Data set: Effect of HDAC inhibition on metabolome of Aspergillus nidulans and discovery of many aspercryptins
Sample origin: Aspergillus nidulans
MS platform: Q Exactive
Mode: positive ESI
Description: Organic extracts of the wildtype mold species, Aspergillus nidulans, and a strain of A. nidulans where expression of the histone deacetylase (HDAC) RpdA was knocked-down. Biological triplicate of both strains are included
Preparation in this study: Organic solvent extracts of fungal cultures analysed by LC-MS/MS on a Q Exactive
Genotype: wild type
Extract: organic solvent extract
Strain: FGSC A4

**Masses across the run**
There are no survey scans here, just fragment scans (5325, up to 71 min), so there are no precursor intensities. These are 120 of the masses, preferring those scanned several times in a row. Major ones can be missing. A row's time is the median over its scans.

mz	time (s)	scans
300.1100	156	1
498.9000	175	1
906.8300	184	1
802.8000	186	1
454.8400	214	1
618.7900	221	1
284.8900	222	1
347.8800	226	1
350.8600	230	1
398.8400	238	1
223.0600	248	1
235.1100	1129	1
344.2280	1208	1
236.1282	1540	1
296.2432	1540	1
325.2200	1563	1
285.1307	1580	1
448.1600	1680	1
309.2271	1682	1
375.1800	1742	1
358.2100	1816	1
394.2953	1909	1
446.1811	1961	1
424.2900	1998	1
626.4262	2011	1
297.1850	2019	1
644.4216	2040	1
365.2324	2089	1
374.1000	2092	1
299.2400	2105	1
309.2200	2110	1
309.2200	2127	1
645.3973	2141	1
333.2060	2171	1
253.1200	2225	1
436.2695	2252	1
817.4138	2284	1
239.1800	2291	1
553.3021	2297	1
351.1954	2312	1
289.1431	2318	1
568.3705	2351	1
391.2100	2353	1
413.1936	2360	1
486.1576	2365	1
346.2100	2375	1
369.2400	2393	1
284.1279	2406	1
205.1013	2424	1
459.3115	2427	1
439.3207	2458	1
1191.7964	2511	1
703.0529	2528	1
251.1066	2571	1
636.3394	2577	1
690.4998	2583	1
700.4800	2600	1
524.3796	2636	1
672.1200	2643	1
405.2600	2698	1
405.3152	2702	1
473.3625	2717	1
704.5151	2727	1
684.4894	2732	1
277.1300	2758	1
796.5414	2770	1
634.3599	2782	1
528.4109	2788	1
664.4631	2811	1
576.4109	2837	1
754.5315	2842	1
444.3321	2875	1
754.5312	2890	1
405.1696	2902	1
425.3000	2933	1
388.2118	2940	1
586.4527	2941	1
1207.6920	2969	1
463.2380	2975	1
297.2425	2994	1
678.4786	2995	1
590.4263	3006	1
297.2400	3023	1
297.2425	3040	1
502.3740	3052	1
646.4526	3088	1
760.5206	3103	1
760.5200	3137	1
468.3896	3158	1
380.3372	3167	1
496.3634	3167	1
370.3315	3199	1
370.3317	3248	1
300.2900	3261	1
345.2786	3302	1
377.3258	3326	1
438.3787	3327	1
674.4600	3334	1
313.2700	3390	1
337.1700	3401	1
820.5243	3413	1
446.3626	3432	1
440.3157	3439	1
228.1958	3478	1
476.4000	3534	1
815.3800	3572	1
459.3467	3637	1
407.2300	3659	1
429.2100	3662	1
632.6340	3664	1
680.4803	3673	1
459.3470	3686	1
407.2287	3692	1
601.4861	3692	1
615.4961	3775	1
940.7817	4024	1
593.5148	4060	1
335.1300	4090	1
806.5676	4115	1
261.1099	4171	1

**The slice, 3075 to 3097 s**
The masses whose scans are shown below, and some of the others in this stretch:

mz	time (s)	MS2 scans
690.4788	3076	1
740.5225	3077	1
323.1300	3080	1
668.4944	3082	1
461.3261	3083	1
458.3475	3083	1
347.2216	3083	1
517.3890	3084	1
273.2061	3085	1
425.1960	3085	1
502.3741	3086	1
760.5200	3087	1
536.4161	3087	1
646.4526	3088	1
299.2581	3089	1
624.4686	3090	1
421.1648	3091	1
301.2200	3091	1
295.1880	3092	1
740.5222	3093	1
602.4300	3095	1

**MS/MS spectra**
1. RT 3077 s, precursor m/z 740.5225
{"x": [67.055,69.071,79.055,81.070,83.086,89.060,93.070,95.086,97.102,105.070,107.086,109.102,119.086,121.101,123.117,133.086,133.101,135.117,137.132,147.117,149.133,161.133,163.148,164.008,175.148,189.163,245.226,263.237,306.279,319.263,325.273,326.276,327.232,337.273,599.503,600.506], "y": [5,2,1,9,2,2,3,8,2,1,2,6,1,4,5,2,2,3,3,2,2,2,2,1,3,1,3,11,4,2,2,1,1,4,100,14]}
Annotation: Level 3: PE 36:4 | C41H74NO8P | [M+H]+.
Peaks: m/z 67.055 C5H7+; m/z 81.070 C6H9+; m/z 95.086 C7H11+; m/z 109.102 C8H13+; m/z 123.117 C9H15+; m/z 263.237 C18H31O+; m/z 337.273 C21H37O3+; m/z 599.503 C39H67O4+

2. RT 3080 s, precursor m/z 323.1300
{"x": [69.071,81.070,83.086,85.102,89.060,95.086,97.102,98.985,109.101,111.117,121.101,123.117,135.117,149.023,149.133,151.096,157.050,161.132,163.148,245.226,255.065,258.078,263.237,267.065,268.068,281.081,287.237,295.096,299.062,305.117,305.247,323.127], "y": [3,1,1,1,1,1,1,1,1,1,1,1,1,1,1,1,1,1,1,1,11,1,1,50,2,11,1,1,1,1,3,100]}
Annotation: Best ion formula, uncertain: C20H19O4+.

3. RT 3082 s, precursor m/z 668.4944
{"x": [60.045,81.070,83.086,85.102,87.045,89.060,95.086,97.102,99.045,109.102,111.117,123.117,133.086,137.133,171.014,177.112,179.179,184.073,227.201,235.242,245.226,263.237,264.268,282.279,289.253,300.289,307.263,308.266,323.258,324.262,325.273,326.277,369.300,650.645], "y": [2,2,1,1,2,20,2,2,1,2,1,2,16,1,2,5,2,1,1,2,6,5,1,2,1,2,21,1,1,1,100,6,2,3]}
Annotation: Ion C34H70NO11+, likely [M+NH4]+ of C34H66O11; structure open.
Peaks: m/z 89.060 C4H9O2+; m/z 133.086 C6H13O3+; m/z 177.112 C8H17O4+; m/z 245.226 C18H29+; m/z 263.237 C18H31O+; m/z 307.263 C20H35O2+; m/z 325.273 C20H37O3+

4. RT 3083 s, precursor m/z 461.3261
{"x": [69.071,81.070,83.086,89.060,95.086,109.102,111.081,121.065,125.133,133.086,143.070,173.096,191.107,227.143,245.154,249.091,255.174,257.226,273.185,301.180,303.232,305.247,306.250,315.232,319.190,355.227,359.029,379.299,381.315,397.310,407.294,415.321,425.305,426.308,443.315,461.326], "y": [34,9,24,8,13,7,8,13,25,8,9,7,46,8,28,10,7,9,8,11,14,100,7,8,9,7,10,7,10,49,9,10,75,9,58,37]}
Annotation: Composition C28H45O5+; not identified further.
Peaks: m/z 69.071 C5H9+; m/z 81.070 C6H9+; m/z 83.086 C6H11+; m/z 95.086 C7H11+; m/z 109.102 C8H13+; m/z 111.081 C7H11O+; m/z 121.065 C8H9O+; m/z 125.133 C9H17+; m/z 143.070 C7H11O3+; m/z 173.096 C12H13O+; m/z 191.107 C12H15O2+; m/z 227.143 C16H19O+; m/z 245.154 C16H21O2+; m/z 255.174 C18H23O+; m/z 257.226 C19H29+; m/z 301.180 C19H25O3+; m/z 303.232 C20H31O2+; m/z 305.247 C20H33O2+; m/z 315.232 C21H31O2+; m/z 319.190 C19H27O4+; m/z 397.310 C27H41O2+ (CH2O2 + H2O lost); m/z 415.321 C27H43O3+ (CH2O2 lost); m/z 425.305 C28H41O3+ (2 H2O lost); m/z 443.315 C28H43O4+ (H2O lost); m/z 461.326 C28H45O5+ precursor

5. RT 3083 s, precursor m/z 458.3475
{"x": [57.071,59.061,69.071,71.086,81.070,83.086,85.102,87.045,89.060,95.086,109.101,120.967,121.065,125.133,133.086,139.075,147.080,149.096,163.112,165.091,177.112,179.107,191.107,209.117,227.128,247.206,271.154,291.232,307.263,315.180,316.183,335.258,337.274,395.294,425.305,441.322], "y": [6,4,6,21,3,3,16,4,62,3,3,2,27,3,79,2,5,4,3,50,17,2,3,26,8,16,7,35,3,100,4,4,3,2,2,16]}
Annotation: Ion C25H48NO6+, likely [M+NH4]+ of C25H44O6; structure open.
Structure candidates for C25H44O6 [M+NH4]+, most likely first: 0.28 CCCCCCC(C)(C)c1ccc(OCCOCCOCCOCCOCCO)cc1; 0.14 CCCCCCCCCc1ccc(OCCOCCOCCOCCOCCO)cc1; 0.58 none of these
Peaks: m/z 57.071 C4H9+; m/z 69.071 C5H9+; m/z 71.086 C5H11+; m/z 85.102 C6H13+; m/z 121.065 C8H9O+; m/z 147.080 C10H11O+; m/z 149.096 C10H13O+; m/z 165.091 C10H13O2+; m/z 209.117 C12H17O3+; m/z 227.128 C12H19O4+; m/z 247.206 C17H27O+; m/z 271.154 C14H23O5+; m/z 315.180 C16H27O6+; m/z 441.322 C25H45O6+ (NH3 lost)

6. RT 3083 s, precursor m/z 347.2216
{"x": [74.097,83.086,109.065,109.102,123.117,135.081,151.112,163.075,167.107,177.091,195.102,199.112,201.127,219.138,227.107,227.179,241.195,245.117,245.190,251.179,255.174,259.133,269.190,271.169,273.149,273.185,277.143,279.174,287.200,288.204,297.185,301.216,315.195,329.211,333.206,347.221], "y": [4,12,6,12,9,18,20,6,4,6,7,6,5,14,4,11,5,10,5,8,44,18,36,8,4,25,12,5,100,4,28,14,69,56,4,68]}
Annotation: Ion C21H31O4+, likely [M+H]+ of C21H30O4; structure open.
Peaks: m/z 83.086 C6H11+; m/z 109.065 C7H9O+; m/z 109.102 C8H13+; m/z 123.117 C9H15+; m/z 135.081 C9H11O+; m/z 151.112 C10H15O+; m/z 163.075 C10H11O2+; m/z 167.107 C10H15O2+; m/z 177.091 C11H13O2+; m/z 195.102 C11H15O3+; m/z 199.112 C14H15O+; m/z 201.127 C14H17O+; m/z 219.138 C14H19O2+; m/z 227.179 C17H23+; m/z 241.195 C18H25+; m/z 245.117 C15H17O3+; m/z 251.179 C19H23+; m/z 255.174 C18H23O+ (C3H8O3 lost); m/z 259.133 C16H19O3+ (C5H12O lost); m/z 269.190 C19H25O+ (C2H6O3 lost); m/z 273.185 C18H25O2+ (C3H6O2 lost); m/z 277.143 C16H21O4+ (C5H10 lost); m/z 279.174 C20H23O+; m/z 287.200 C19H27O2+ (C2H4O2 lost); m/z 297.185 C20H25O2+; m/z 301.216 C20H29O2+ (CH2O2 lost); m/z 315.195 C20H27O3+ (CH4O lost); m/z 329.211 C21H29O3+ (H2O lost); m/z 333.206 C20H29O4+ (CH2 lost); m/z 347.221 C21H31O4+ precursor

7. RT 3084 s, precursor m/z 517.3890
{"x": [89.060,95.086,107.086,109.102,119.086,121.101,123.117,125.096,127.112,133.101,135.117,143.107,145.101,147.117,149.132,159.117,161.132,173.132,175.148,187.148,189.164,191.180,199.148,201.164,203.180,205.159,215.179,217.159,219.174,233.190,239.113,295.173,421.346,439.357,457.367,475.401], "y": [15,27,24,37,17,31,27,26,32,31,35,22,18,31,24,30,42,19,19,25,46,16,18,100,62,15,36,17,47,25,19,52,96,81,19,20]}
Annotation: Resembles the [M+H]+ spectrum of 2a-Acetoxy-3,22-stictandione (CC(=O)OC1CC2(C)C(CCC3(C)C2CCC2C4(C)CCC(C)(C)C(=O)C4CCC23C)C(C)(C)C1=O, m/z 499.3782); the precursor differs by +H2O. That gives C32H53O5+. Treat the relationship as a lead only.
Peaks: m/z 95.086 C7H11+; m/z 107.086 C8H11+; m/z 109.102 C8H13+; m/z 119.086 C9H11+; m/z 121.101 C9H13+; m/z 123.117 C9H15+; m/z 125.096 C8H13O+; m/z 127.112 C8H15O+; m/z 133.101 C10H13+; m/z 135.117 C10H15+; m/z 143.107 C8H15O2+; m/z 145.101 C11H13+; m/z 147.117 C11H15+; m/z 149.132 C11H17+; m/z 159.117 C12H15+; m/z 161.132 C12H17+; m/z 173.132 C13H17+; m/z 175.148 C13H19+; m/z 187.148 C14H19+; m/z 189.164 C14H21+; m/z 191.180 C14H23+; m/z 199.148 C15H19+; m/z 201.164 C15H21+; m/z 203.180 C15H23+; m/z 205.159 C14H21O+; m/z 215.179 C16H23+; m/z 217.159 C15H21O+; m/z 219.174 C15H23O+; m/z 233.190 C16H25O+; m/z 421.346 C30H45O+; m/z 439.357 C30H47O2+ (C2H6O3 lost); m/z 457.367 C30H49O3+ (C2H4O2 lost)

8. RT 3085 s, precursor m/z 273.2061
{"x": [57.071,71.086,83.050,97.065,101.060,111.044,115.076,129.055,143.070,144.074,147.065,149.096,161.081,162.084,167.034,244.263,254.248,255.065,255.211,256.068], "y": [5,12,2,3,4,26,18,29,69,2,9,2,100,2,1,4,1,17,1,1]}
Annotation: Ion C15H29O4+, likely [M+H]+ of C15H28O4; structure open.
Peaks: m/z 57.071 C4H9+; m/z 71.086 C5H11+; m/z 111.044 C6H7O2+; m/z 115.076 C6H11O2+; m/z 129.055 C6H9O3+; m/z 143.070 C7H11O3+; m/z 147.065 C6H11O4+; m/z 161.081 C7H13O4+

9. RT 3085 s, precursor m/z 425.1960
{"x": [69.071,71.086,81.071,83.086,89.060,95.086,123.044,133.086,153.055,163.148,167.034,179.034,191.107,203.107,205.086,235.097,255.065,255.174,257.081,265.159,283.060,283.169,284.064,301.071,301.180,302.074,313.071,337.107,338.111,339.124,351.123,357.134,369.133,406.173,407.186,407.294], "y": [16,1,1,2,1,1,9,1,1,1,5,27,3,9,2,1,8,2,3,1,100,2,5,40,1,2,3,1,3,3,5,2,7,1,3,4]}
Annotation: Composition C25H29O6+; not identified further.
Peaks: m/z 69.071 C5H9+; m/z 123.044 C7H7O2+; m/z 167.034 C8H7O4+; m/z 179.034 C9H7O4+; m/z 203.107 C13H15O2+; m/z 255.065 C15H11O4+; m/z 283.060 C16H11O5+; m/z 301.071 C16H13O6+; m/z 351.123 C21H19O5+ (C4H10O lost); m/z 369.133 C21H21O6+ (C4H8 lost)

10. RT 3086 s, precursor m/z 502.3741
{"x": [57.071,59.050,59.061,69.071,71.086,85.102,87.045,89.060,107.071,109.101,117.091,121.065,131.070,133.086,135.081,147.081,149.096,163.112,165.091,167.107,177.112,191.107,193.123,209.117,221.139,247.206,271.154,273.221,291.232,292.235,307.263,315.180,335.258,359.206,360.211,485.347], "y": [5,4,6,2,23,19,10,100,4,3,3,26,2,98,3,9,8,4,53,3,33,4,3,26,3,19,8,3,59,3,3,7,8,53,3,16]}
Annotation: Composition C27H52NO7+; not identified further.
Peaks: m/z 57.071 C4H9+; m/z 71.086 C5H11+; m/z 85.102 C6H13+; m/z 87.045 C4H7O2+; m/z 121.065 C8H9O+; m/z 147.081 C10H11O+; m/z 149.096 C10H13O+; m/z 165.091 C10H13O2+; m/z 209.117 C12H17O3+; m/z 247.206 C17H27O+; m/z 271.154 C14H23O5+; m/z 315.180 C16H27O6+; m/z 359.206 C18H31O7+; m/z 485.347 C27H49O7+ (NH3 lost)

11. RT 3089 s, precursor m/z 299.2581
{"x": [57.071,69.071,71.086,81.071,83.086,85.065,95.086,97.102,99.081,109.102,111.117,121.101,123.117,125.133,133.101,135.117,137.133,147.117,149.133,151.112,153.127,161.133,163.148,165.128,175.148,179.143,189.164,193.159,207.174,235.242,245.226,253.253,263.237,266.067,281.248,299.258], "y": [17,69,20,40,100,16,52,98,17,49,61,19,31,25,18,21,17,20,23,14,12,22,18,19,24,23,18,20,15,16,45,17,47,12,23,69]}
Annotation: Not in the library, but it fragments like FA 18:2 offset by +18.0106 = +H2O. Ion formula C18H35O3+. Probably water added: a hydrated form, or a less dehydrated ion of the same compound; the site is not known. The link is tentative.
Peaks: m/z 57.071 C4H9+; m/z 69.071 C5H9+; m/z 71.086 C5H11+; m/z 81.071 C6H9+; m/z 83.086 C6H11+; m/z 85.065 C5H9O+; m/z 95.086 C7H11+; m/z 97.102 C7H13+; m/z 99.081 C6H11O+; m/z 109.102 C8H13+; m/z 111.117 C8H15+; m/z 121.101 C9H13+; m/z 123.117 C9H15+; m/z 125.133 C9H17+; m/z 133.101 C10H13+; m/z 135.117 C10H15+; m/z 137.133 C10H17+; m/z 147.117 C11H15+; m/z 149.133 C11H17+; m/z 151.112 C10H15O+; m/z 153.127 C10H17O+; m/z 161.133 C12H17+; m/z 163.148 C12H19+; m/z 245.226 C18H29+ (3 H2O lost); m/z 263.237 C18H31O+ (2 H2O lost); m/z 281.248 C18H33O2+ (H2O lost); m/z 299.258 C18H35O3+ precursor

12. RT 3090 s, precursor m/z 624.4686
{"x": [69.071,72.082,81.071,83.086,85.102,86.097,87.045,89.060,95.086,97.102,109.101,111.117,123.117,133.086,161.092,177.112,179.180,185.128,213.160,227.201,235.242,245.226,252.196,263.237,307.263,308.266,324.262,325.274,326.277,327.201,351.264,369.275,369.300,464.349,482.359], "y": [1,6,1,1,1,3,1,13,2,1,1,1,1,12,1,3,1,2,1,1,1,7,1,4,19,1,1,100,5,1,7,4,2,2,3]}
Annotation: Ion C32H66NO10+, likely [M+NH4]+ of C32H62O10; structure open.
Peaks: m/z 89.060 C4H9O2+; m/z 133.086 C6H13O3+; m/z 245.226 C18H29+; m/z 263.237 C18H31O+; m/z 307.263 C20H35O2+; m/z 325.274 C20H37O3+

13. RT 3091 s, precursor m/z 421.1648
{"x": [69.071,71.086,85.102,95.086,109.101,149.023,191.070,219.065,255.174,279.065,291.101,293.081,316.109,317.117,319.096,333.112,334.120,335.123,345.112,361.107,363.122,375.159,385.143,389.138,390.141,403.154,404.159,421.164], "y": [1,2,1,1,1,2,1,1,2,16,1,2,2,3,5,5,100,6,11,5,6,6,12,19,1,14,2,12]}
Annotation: Composition C25H25O6+; not identified further.
Peaks: m/z 279.065 C17H11O4+; m/z 319.096 C20H15O4+; m/z 333.112 C21H17O4+ (C4H8O2 lost); m/z 334.120 C21H18O4+•; m/z 345.112 C22H17O4+ (C3H8O2 lost); m/z 361.107 C22H17O5+ (C3H8O lost); m/z 363.122 C22H19O5+ (C3H6O lost); m/z 375.159 C24H23O4+ (CH2O2 lost); m/z 385.143 C25H21O4+ (2 H2O lost); m/z 389.138 C24H21O5+ (CH4O lost); m/z 403.154 C25H23O5+ (H2O lost); m/z 421.164 C25H25O6+ precursor

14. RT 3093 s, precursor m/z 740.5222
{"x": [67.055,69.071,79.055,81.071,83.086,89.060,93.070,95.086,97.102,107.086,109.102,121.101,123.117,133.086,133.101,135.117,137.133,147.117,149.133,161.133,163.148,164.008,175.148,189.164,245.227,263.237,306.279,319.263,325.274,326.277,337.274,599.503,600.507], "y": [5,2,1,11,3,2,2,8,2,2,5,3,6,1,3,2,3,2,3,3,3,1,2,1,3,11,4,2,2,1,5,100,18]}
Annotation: [M+H]+ of PE 36:4, C41H74NO8P (rule-based lipid annotation).
Peaks: m/z 67.055 C5H7+; m/z 81.071 C6H9+; m/z 95.086 C7H11+; m/z 109.102 C8H13+; m/z 123.117 C9H15+; m/z 263.237 C18H31O+; m/z 306.279 C20H36NO+; m/z 337.274 C21H37O3+; m/z 599.503 C39H67O4+

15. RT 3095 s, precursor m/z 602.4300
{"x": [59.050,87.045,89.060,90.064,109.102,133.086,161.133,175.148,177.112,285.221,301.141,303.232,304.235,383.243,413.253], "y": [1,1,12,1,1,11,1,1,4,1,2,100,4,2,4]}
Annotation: Small ions: 133.086 C6H13O3+, 89.060 C4H9O2+. No confident formula. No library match.

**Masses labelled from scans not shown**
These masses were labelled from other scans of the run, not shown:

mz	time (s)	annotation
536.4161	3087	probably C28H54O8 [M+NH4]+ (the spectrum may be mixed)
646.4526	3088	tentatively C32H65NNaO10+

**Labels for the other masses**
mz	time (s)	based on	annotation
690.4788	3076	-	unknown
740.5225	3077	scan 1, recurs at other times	PE 36:4, C41H74NO8P [M+H]+ (perhaps background, or a peak's tail)
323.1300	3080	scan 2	tentatively C20H19O4+
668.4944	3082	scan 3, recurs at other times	probably C34H66O11 [M+NH4]+ (perhaps background, or a peak's tail)
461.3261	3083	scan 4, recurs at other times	C28H45O5+ (perhaps background, or a peak's tail)
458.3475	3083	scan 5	probably C25H44O6 [M+NH4]+, in a PEG-type series, so probably a contaminant
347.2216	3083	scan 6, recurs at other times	probably C21H30O4 [M+H]+ (perhaps background, or a peak's tail)
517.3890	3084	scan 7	C32H53O5+
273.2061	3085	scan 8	probably C15H28O4 [M+H]+
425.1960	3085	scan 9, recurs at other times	C25H29O6+ (perhaps background, or a peak's tail)
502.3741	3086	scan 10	C27H52NO7+, in a PEG-type series, so probably a contaminant
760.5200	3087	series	probably an ethoxylated polymer, one of a series with steps of C2H4O
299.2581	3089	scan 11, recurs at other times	C18H35O3+ (perhaps background, or a peak's tail)
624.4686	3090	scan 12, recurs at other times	probably C32H62O10 [M+NH4]+ (perhaps background, or a peak's tail)
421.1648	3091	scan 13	C25H25O6+
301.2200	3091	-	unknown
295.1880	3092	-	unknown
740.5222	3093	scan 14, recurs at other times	PE 36:4, C41H74NO8P [M+H]+ (perhaps background, or a peak's tail)
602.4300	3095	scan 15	unknown